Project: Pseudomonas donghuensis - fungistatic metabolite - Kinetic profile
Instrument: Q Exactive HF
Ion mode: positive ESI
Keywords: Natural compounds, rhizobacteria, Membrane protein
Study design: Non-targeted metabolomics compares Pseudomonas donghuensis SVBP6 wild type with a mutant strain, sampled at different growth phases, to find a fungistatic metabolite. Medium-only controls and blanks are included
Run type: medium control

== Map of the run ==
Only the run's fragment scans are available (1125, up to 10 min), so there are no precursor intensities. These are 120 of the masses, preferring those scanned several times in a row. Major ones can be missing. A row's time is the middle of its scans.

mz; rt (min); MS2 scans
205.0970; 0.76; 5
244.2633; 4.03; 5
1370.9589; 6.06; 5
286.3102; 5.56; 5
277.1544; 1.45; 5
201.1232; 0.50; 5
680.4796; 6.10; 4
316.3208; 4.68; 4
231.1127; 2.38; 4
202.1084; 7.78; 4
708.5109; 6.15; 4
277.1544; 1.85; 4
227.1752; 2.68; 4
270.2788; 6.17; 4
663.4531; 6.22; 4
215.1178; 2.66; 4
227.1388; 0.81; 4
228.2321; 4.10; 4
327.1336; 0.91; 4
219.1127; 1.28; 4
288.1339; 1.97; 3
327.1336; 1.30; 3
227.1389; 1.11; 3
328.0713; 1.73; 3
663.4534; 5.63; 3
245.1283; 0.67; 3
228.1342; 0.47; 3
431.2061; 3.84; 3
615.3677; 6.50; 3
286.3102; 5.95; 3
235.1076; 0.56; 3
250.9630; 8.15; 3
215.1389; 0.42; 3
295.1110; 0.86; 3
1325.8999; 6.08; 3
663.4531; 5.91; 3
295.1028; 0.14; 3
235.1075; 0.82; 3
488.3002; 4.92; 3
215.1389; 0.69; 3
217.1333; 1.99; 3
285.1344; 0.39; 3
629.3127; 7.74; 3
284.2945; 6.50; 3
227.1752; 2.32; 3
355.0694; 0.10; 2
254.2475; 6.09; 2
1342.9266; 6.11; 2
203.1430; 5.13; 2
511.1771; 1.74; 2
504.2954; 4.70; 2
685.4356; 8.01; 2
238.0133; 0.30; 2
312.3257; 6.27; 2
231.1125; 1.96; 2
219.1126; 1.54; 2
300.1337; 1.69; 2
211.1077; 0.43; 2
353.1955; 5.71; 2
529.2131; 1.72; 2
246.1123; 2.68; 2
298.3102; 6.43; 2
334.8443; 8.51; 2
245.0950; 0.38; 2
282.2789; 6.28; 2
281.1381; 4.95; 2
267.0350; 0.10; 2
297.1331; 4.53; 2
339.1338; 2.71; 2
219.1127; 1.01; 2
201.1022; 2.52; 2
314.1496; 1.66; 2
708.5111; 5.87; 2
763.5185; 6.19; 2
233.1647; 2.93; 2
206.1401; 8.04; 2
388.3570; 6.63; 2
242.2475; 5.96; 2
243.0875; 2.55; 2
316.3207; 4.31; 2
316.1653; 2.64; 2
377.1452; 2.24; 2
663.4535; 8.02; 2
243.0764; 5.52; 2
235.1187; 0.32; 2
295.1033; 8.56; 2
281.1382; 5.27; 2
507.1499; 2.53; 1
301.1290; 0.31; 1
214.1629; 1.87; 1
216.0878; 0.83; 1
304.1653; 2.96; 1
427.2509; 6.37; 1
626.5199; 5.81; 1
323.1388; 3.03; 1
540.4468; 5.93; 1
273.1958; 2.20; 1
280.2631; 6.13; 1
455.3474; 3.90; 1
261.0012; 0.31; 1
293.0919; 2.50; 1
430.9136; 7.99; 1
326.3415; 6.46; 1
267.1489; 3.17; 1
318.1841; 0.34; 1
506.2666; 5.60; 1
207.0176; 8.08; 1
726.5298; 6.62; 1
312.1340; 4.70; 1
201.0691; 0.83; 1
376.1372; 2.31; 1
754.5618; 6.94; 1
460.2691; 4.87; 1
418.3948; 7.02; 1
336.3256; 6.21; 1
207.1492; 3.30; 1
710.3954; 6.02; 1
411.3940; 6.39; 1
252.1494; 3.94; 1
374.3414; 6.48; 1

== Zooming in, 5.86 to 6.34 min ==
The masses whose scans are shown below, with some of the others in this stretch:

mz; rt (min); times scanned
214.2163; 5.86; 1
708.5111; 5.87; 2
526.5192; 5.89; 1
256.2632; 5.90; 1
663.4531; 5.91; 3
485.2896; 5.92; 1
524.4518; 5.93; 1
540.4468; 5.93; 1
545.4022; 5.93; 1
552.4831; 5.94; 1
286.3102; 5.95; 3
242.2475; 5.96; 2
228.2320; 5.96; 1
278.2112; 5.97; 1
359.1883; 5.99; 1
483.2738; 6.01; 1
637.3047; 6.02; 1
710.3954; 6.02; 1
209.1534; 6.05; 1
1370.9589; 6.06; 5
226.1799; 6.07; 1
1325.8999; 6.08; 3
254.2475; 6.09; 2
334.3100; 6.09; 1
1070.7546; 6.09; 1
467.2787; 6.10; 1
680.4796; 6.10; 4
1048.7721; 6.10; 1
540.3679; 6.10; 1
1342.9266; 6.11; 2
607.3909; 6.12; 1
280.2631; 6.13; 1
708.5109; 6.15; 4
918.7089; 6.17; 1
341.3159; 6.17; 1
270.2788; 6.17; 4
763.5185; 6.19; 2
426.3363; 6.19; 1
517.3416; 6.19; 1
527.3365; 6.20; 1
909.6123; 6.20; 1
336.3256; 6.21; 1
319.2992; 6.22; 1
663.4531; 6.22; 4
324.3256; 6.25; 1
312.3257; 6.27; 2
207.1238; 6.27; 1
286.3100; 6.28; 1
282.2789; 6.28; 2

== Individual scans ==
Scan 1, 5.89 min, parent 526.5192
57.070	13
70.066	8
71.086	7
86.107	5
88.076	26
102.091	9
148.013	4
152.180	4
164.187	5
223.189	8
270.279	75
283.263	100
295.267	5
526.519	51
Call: The ion is C33H68NO3+. (p = 0.98).
Peaks: 57.070 = C4H9+; 71.086 = C5H11+; 270.279 = C17H36NO+; 283.263 = C18H35O2+; 526.519 = precursor

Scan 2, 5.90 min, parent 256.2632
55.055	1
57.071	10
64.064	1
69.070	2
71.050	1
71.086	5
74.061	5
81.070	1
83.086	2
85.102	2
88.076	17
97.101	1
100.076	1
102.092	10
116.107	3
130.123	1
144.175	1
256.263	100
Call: [M+H]+ of C16H33NO; probably Palmitamide, CCCCCCCCCCCCCCCC(N)=O or a near isomer. (p = 0.88). Class: Fatty Acyls.
Peaks: 55.055 = C4H7+; 57.071 = C4H9+; 69.070 = C5H9+; 71.050 = C4H7O+; 71.086 = C5H11+; 74.061 = C3H8NO+; 81.070 = C6H9+; 83.086 = C6H11+; 85.102 = C6H13+; 88.076 = C4H10NO+; 97.101 = C7H13+; 100.076 = C5H10NO+; 102.092 = C5H12NO+; 116.107 = C6H14NO+; 130.123 = C7H16NO+; 144.175 = C9H22N+; 256.263 = precursor

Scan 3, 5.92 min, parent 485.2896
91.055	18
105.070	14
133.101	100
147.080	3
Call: [M+H]+ of C29H40O6, probably CCCc1ccc(C2OC(C(O)CO)C3OC(c4ccc(CCC)cc4)OC(CCC)C3O2)cc1. (p = 0.87).
Peaks: 91.055 = C7H7+ benzyl/tropylium; 105.070 = C8H9+; 133.101 = C10H13+
Chance of each structure for C29H40O6 [M+H]+: CCCc1ccc(C2OC(C(O)CO)C3OC(c4ccc(CCC)cc4)OC(CCC)C3O2)cc1 0.87; something else 0.13

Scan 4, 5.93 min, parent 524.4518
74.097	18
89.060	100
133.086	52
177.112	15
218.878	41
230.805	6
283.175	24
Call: C28H62NO7+; most likely C28H58O7 as [M+NH4]+. No structure assigned. (p = 0.90).
Peaks: 283.175 = C12H27O7+
Chance of each structure for C28H58O7 [M+NH4]+: CCCCCCCCCCCCCCCCOCCOCCOCCOCCOCCOCCO 0.45; CCCCCCCCCCCCCCC(C)OCCOCCOCCOCCOCCOCCO (in silico) 0.04; something else 0.51

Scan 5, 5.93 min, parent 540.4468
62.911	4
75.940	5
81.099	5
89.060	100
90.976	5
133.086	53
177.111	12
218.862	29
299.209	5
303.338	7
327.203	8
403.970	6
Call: [M+NH4]+ of C28H58O8; a weak lead is CCCCCCCCCCCCCCOCCOCCOCCOCCOCCOCCOCCO or something close to it. (p = 0.57)

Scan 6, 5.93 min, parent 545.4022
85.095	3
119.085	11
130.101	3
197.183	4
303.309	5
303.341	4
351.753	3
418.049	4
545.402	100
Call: Comes out with scan 5, and together they fit one molecule, C28H58O8, as [M+NH4]+ there and [M+Na]+ here. That would make the ion C28H58NaO8+.

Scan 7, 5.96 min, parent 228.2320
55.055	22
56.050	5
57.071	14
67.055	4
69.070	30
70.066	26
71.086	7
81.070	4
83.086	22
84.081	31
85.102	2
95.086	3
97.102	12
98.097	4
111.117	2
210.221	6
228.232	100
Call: C14H30NO+; most likely C14H29NO as [M+H]+. No structure assigned. (p = 0.87).
Peaks: 55.055 = C4H7+; 56.050 = C3H6N+; 57.071 = C4H9+; 67.055 = C5H7+; 69.070 = C5H9+; 70.066 = C4H8N+; 71.086 = C5H11+; 81.070 = C6H9+; 83.086 = C6H11+; 84.081 = C5H10N+; 85.102 = C6H13+; 95.086 = C7H11+; 97.102 = C7H13+; 98.097 = C6H12N+; 111.117 = C8H15+; 210.221 = C14H28N+ loss of H2O; 228.232 = precursor

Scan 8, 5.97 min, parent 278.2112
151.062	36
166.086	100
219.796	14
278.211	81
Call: Tentatively 2-Ethylhexyl 4-(dimethylamino)benzoate, CCCCC(CC)COC(=O)c1ccc(N(C)C)cc1 (C17H27NO2, [M+H]+). (p = 0.65).
Peaks: 151.062 = C8H9NO2+•; 166.086 = C9H12NO2+; 278.211 = precursor
Chance of each structure for C17H27NO2 [M+H]+: 2-Ethylhexyl 4-(dimethylamino)benzoate, CCCCC(CC)COC(=O)c1ccc(N(C)C)cc1 0.65; Terbucarb, CNC(=O)Oc1c(C(C)(C)C)cc(C)cc1C(C)(C)C 0.19; octyl 4-(dimethylamino)benzoate, CCCCCCCCOC(=O)c1ccc(N(C)C)cc1 0.04; something else 0.12

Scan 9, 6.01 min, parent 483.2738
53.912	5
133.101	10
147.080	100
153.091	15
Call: The ion is C29H39O6+. (p = 0.97).
Peaks: 133.101 = C10H13+; 147.080 = C10H11O+; 153.091 = C9H13O2+

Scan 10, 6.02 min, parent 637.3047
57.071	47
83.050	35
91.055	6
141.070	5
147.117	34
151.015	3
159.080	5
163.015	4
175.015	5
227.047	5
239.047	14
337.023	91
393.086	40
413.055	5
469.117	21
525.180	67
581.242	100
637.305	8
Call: Tentative composition C33H51O8P2+. (p = 0.66).
Peaks: 57.071 = C4H9+; 83.050 = C5H7O+; 91.055 = C7H7+; 141.070 = C11H9+; 147.117 = C11H15+; 159.080 = C11H11O+; 163.015 = C5H8O4P+; 175.015 = C6H8O4P+; 227.047 = C10H12O4P+; 239.047 = C11H12O4P+; 337.023 = C11H15O8P2+; 393.086 = C15H23O8P2+; 413.055 = C17H19O8P2+; 469.117 = C21H27O8P2+; 525.180 = C25H35O8P2+; 581.242 = C29H43O8P2+ loss of C4H8; 637.305 = precursor
Chance of each structure for C33H50O8P2 [M+H]+: CC(C)(C)c1ccc(OP2(=O)OCC3(CO2)COP(=O)(Oc2ccc(C(C)(C)C)cc2C(C)(C)C)OC3)c(C(C)(C)C)c1 0.49; something else 0.51

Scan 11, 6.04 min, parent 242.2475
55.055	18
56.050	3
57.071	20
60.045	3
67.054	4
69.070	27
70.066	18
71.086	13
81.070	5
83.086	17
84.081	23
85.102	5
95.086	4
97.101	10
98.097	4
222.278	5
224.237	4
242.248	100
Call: C15H32NO+; most likely C15H31NO as [M+H]+. No structure assigned. (p = 0.93).
Peaks: 55.055 = C4H7+; 56.050 = C3H6N+; 57.071 = C4H9+; 60.045 = C2H6NO+; 67.054 = C5H7+; 69.070 = C5H9+; 70.066 = C4H8N+; 71.086 = C5H11+; 81.070 = C6H9+; 83.086 = C6H11+; 84.081 = C5H10N+; 85.102 = C6H13+; 95.086 = C7H11+; 97.101 = C7H13+; 98.097 = C6H12N+; 224.237 = C15H30N+ loss of H2O; 242.248 = precursor

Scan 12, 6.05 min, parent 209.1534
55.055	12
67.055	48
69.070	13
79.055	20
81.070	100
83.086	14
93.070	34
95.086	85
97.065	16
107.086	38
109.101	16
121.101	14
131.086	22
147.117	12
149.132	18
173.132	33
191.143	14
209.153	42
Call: The ion is C13H21O2+. (p = 1.00).
Peaks: 55.055 = C4H7+; 67.055 = C5H7+; 69.070 = C5H9+; 79.055 = C6H7+; 81.070 = C6H9+; 83.086 = C6H11+; 93.070 = C7H9+; 95.086 = C7H11+; 97.065 = C6H9O+; 107.086 = C8H11+; 109.101 = C8H13+; 121.101 = C9H13+ loss of C4H8O2; 131.086 = C10H11+; 147.117 = C11H15+ loss of C2H6O2; 149.132 = C11H17+ loss of C2H4O2; 173.132 = C13H17+ loss of 2 H2O; 191.143 = C13H19O+ loss of H2O; 209.153 = precursor

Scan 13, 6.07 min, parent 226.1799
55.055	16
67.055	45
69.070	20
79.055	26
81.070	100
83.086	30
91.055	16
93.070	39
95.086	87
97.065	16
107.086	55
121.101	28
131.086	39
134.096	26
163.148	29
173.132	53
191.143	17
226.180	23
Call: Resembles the [M+H-H2O]+ spectrum of Brassylic acid (O=C(O)CCCCCCCCCCCC(=O)O, m/z 227.1642); the precursor differs by +HN -O. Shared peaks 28, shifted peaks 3. That gives C13H24NO2+. Treat the relationship as a lead only.
Peaks: 79.055 = C6H7+; 81.070 = C6H9+; 83.086 = C6H11+; 91.055 = C7H7+; 93.070 = C7H9+; 95.086 = C7H11+; 97.065 = C6H9O+; 107.086 = C8H11+; 121.101 = C9H13+; 131.086 = C10H11+; 163.148 = C12H19+ loss of CH5NO2; 173.132 = C13H17+ loss of 2 H2O + NH3; 191.143 = C13H19O+ loss of H2O + NH3; 226.180 = precursor

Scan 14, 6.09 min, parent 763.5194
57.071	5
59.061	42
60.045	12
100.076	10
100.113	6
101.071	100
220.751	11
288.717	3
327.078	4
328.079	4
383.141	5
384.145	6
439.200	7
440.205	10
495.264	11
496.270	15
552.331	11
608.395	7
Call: Small ions: 101.071 C4H9N2O+, 100.113 C6H14N+, 100.076 C5H10NO+.

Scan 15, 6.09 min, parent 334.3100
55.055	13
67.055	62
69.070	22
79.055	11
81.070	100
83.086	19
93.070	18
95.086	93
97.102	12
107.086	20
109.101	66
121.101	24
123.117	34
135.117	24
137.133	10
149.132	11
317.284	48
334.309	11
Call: The ion is C22H40NO+. (p = 1.00).
Peaks: 55.055 = C4H7+; 67.055 = C5H7+; 69.070 = C5H9+; 79.055 = C6H7+; 81.070 = C6H9+; 83.086 = C6H11+; 93.070 = C7H9+; 95.086 = C7H11+; 97.102 = C7H13+; 107.086 = C8H11+; 109.101 = C8H13+; 121.101 = C9H13+; 123.117 = C9H15+; 135.117 = C10H15+; 137.133 = C10H17+; 149.132 = C11H17+; 317.284 = C22H37O+ loss of NH3; 334.309 = precursor

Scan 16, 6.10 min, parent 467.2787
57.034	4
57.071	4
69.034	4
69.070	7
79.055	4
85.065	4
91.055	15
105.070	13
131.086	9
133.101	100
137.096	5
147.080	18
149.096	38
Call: The ion is C29H39O5+. (p = 0.99).
Peaks: 69.034 = C4H5O+; 69.070 = C5H9+; 91.055 = C7H7+; 105.070 = C8H9+; 131.086 = C10H11+; 133.101 = C10H13+; 137.096 = C9H13O+; 147.080 = C10H11O+; 149.096 = C10H13O+

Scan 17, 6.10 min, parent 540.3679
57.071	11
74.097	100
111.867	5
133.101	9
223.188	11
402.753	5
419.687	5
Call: Small ions: 74.097 C4H12N+. Ranked ion formulas (unconfirmed): C33H50NO5+, score 0.27.

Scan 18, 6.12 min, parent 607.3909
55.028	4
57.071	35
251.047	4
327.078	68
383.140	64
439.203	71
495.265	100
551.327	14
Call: C38H56O4P+; most likely C38H55O4P as [M+H]+. No structure assigned. (p = 0.97).
Peaks: 57.071 = C4H9+; 251.047 = C12H12O4P+; 327.078 = C18H16O4P+; 383.140 = C22H24O4P+; 439.203 = C26H32O4P+; 495.265 = C30H40O4P+
Chance of each structure for C38H55O4P [M+H]+: CC(C)(C)c1ccc(OP(=O)(Oc2ccc(C(C)(C)C)cc2C(C)(C)C)Oc2ccc(C(C)(C)C)cc2C(C)(C)C)cc1 (in silico) 0.15; (2-tert-butylphenyl) bis(2,4-ditert-butylphenyl) phosphate, CC(C)(C)c1ccc(OP(=O)(Oc2ccccc2C(C)(C)C)Oc2ccc(C(C)(C)C)cc2C(C)(C)C)c(C(C)(C)C)c1 0.14; something else 0.71

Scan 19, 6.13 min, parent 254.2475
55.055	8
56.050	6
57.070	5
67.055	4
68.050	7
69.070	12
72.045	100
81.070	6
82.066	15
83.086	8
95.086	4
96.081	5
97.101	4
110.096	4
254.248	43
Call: C16H32NO+; most likely C16H31NO as [M+H]+. No structure assigned. (p = 0.94).
Peaks: 55.055 = C4H7+; 56.050 = C3H6N+; 57.070 = C4H9+; 68.050 = C4H6N+; 69.070 = C5H9+; 72.045 = C3H6NO+; 81.070 = C6H9+; 82.066 = C5H8N+; 83.086 = C6H11+; 95.086 = C7H11+; 96.081 = C6H10N+; 97.101 = C7H13+; 254.248 = precursor
Chance of each structure for C16H31NO [M+H]+: CCCCCCCCCCCCCC=CC=NO (in silico) 0.21; something else 0.79

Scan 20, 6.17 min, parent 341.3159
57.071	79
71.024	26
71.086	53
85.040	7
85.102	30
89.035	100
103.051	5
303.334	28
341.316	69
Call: C20H41N2O2+; most likely C20H40N2O2 as [M+H]+. No structure assigned. (p = 0.95).
Peaks: 57.071 = C4H9+; 71.024 = C2H3N2O+; 71.086 = C5H11+; 85.040 = C3H5N2O+; 85.102 = C6H13+; 89.035 = C2H5N2O2+; 103.051 = C3H7N2O2+; 341.316 = precursor

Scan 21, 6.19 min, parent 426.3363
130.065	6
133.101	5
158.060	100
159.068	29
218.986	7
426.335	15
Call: The ion is C28H44NO2+. (p = 0.98).
Peaks: 130.065 = C9H8N+; 133.101 = C10H13+; 158.060 = C10H8NO+; 159.068 = C10H9NO+•; 426.335 = precursor

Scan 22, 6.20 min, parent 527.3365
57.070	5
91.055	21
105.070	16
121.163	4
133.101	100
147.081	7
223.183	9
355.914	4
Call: C32H47O6+; most likely C32H46O6 as [M+H]+. No structure assigned. (p = 0.77).
Peaks: 57.070 = C4H9+; 91.055 = C7H7+; 105.070 = C8H9+; 133.101 = C10H13+; 147.081 = C10H11O+

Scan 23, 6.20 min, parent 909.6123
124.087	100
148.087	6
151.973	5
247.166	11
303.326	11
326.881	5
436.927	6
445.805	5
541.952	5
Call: Small ions: 148.087 C8H10N3+, 124.087 C6H10N3+.

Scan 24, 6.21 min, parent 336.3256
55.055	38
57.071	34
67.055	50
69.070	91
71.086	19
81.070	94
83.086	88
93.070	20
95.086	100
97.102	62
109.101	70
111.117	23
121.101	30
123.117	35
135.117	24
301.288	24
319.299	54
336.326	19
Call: Tentatively the lipid FA 22:2 amide (C22H41NO, [M+H]+). (p = 0.61).
Peaks: 55.055 = C4H7+; 57.071 = C4H9+; 67.055 = C5H7+; 69.070 = C5H9+; 71.086 = C5H11+; 81.070 = C6H9+; 83.086 = C6H11+; 93.070 = C7H9+; 95.086 = C7H11+; 97.102 = C7H13+; 109.101 = C8H13+; 111.117 = C8H15+; 121.101 = C9H13+; 123.117 = C9H15+; 135.117 = C10H15+; 301.288 = C22H37+ loss of H2O + NH3; 319.299 = C22H39O+ loss of NH3; 336.326 = precursor

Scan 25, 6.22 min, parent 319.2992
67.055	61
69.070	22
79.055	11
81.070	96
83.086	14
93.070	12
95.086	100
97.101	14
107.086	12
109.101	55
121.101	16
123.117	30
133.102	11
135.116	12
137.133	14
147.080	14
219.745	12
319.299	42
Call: Elutes with scan 24, and together they fit one molecule, C22H41NO, as [M+H]+ there and [M+H-NH3]+ here. That would make the ion C22H39O+.
Peaks: 67.055 = C5H7+; 69.070 = C5H9+; 79.055 = C6H7+; 81.070 = C6H9+; 83.086 = C6H11+; 93.070 = C7H9+; 95.086 = C7H11+; 97.101 = C7H13+; 107.086 = C8H11+; 109.101 = C8H13+; 121.101 = C9H13+; 123.117 = C9H15+; 133.102 = C10H13+; 135.116 = C10H15+; 137.133 = C10H17+; 319.299 = precursor

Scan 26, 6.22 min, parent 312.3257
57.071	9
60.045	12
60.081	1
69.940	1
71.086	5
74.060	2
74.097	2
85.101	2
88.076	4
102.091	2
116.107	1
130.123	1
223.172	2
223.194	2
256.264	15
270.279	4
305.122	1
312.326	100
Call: C20H42NO+; most likely C20H41NO as [M+H]+. No structure assigned. (p = 0.94).
Peaks: 57.071 = C4H9+; 60.045 = C2H6NO+; 60.081 = C3H10N+; 71.086 = C5H11+; 74.060 = C3H8NO+; 74.097 = C4H12N+; 85.101 = C6H13+; 88.076 = C4H10NO+; 102.091 = C5H12NO+; 116.107 = C6H14NO+; 130.123 = C7H16NO+; 256.264 = C16H34NO+ loss of C4H8; 270.279 = C17H36NO+ loss of C3H6; 312.326 = precursor

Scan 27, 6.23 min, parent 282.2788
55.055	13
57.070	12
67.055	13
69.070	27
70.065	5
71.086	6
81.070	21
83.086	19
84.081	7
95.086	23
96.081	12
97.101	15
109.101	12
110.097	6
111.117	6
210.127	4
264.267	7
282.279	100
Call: The ion is C18H36NO+. May be an in-source fragment. (p = 1.00).
Peaks: 55.055 = C4H7+; 57.070 = C4H9+; 67.055 = C5H7+; 69.070 = C5H9+; 70.065 = C4H8N+; 71.086 = C5H11+; 81.070 = C6H9+; 83.086 = C6H11+; 84.081 = C5H10N+; 95.086 = C7H11+; 96.081 = C6H10N+; 97.101 = C7H13+; 109.101 = C8H13+; 110.097 = C7H12N+; 111.117 = C8H15+; 282.279 = precursor

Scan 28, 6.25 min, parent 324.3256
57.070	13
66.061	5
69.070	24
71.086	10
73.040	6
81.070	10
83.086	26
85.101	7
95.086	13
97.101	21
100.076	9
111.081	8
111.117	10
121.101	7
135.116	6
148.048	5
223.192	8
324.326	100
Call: Tentatively the lipid FA 21:1 amide (C21H41NO, [M+H]+). (p = 0.66).
Peaks: 57.070 = C4H9+; 69.070 = C5H9+; 71.086 = C5H11+; 81.070 = C6H9+; 83.086 = C6H11+; 85.101 = C6H13+; 95.086 = C7H11+; 97.101 = C7H13+; 100.076 = C5H10NO+; 111.081 = C7H11O+; 111.117 = C8H15+; 121.101 = C9H13+; 135.116 = C10H15+; 324.326 = precursor

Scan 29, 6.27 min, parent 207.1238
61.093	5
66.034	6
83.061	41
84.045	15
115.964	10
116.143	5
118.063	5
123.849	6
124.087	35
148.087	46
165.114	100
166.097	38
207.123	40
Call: The ion is C10H15N4O+. (p = 0.95).
Peaks: 66.034 = C4H4N+; 83.061 = C4H7N2+; 84.045 = C4H6NO+; 124.087 = C6H10N3+ loss of C4H5NO; 148.087 = C8H10N3+ loss of C2H5NO; 165.114 = C8H13N4+ loss of C2H2O; 166.097 = C8H12N3O+ loss of C2H3N; 207.123 = precursor

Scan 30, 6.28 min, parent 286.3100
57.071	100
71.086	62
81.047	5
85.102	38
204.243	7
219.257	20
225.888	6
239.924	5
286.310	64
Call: The ion is C18H40NO+. (p = 1.00).
Peaks: 57.071 = C4H9+; 71.086 = C5H11+; 85.102 = C6H13+; 286.310 = precursor

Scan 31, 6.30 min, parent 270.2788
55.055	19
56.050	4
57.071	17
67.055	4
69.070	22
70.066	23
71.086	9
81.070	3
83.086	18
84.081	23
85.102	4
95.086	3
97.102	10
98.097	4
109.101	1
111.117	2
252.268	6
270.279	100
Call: The ion is C17H36NO+. (p = 1.00).
Peaks: 55.055 = C4H7+; 56.050 = C3H6N+; 57.071 = C4H9+; 67.055 = C5H7+; 69.070 = C5H9+; 70.066 = C4H8N+; 71.086 = C5H11+; 81.070 = C6H9+; 83.086 = C6H11+; 84.081 = C5H10N+; 85.102 = C6H13+; 95.086 = C7H11+; 97.102 = C7H13+; 98.097 = C6H12N+; 109.101 = C8H13+; 111.117 = C8H15+; 252.268 = C17H34N+ loss of H2O; 270.279 = precursor

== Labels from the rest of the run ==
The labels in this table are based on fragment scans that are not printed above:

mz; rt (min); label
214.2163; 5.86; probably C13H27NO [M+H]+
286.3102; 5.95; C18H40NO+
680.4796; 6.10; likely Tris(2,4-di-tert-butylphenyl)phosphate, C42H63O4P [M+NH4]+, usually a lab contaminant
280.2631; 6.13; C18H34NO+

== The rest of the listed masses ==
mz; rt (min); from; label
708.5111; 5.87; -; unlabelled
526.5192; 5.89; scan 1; C33H68NO3+
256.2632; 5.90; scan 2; likely Palmitamide or an isomer, C16H33NO [M+H]+, usually a lab contaminant
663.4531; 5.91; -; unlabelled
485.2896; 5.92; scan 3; likely CCCc1ccc(C2OC(C(O)CO)C3OC(c4ccc(CCC)cc4)OC(CCC)C3O2)cc1, C29H40O6 [M+H]+
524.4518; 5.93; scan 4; probably C28H58O7 [M+NH4]+
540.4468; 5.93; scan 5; tentatively CCCCCCCCCCCCCCOCCOCCOCCOCCOCCOCCOCCO or an isomer, C28H58O8 [M+NH4]+, usually a lab contaminant
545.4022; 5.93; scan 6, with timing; probably [M+Na]+ of the molecule that gives 540.4468 (tentatively CCCCCCCCCCCCCCOCCOCCOCCOCCOCCOCCOCCO or an isomer), usually a lab contaminant
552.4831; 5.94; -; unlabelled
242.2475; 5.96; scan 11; probably C15H31NO [M+H]+
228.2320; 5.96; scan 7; probably C14H29NO [M+H]+
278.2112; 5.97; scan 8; tentatively 2-Ethylhexyl 4-(dimethylamino)benzoate, C17H27NO2 [M+H]+
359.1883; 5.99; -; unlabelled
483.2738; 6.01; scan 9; C29H39O6+
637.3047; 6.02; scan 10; tentatively C33H51O8P2+
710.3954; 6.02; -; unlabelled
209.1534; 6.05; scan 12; C13H21O2+
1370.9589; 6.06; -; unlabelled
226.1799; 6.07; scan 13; C13H24NO2+
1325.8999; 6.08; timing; probably [2M+H]+ of the molecule that gives 680.4796 (likely Tris(2,4-di-tert-butylphenyl)phosphate), usually a lab contaminant
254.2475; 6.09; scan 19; probably C16H31NO [M+H]+
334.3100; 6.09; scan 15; C22H40NO+
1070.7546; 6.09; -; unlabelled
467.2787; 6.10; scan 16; C29H39O5+
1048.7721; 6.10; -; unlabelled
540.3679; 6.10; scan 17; unlabelled
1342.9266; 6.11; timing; probably [2M+NH4]+ of the molecule that gives 680.4796 (likely Tris(2,4-di-tert-butylphenyl)phosphate), usually a lab contaminant
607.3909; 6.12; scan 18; probably C38H55O4P [M+H]+
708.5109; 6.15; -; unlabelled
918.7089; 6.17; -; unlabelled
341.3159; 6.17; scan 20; probably C20H40N2O2 [M+H]+
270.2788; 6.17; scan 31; C17H36NO+
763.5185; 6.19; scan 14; unlabelled
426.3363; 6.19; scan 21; C28H44NO2+
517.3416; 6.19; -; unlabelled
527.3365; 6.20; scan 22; probably C32H46O6 [M+H]+
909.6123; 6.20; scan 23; unlabelled
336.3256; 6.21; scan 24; tentatively FA 22:2 amide, C22H41NO [M+H]+, usually a lab contaminant
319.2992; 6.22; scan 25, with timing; probably [M+H-NH3]+ of the molecule that gives 336.3256 (tentatively FA 22:2 amide), usually a lab contaminant
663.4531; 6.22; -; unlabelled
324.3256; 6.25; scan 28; tentatively FA 21:1 amide, C21H41NO [M+H]+, usually a lab contaminant
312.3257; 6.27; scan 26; probably C20H41NO [M+H]+
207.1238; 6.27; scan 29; C10H15N4O+
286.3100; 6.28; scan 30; C18H40NO+
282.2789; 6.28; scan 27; C18H36NO+

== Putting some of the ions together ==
- At 5.93 min, 2 masses probably come from one molecule, tentatively CCCCCCCCCCCCCCOCCOCCOCCOCCOCCOCCOCCO or an isomer (C28H58O8), usually a lab contaminant: 540.4468 [M+NH4]+ and 545.4022 [M+Na]+.
- At 6.10 min, 3 masses probably come from one molecule, likely Tris(2,4-di-tert-butylphenyl)phosphate (C42H63O4P), usually a lab contaminant: 680.4796 [M+NH4]+, 1325.8999 [2M+H]+ and 1342.9266 [2M+NH4]+.
- At 6.21 min, 2 masses probably come from one molecule, tentatively FA 22:2 amide (C22H41NO), usually a lab contaminant: 336.3256 [M+H]+ and 319.2992 [M+H-NH3]+.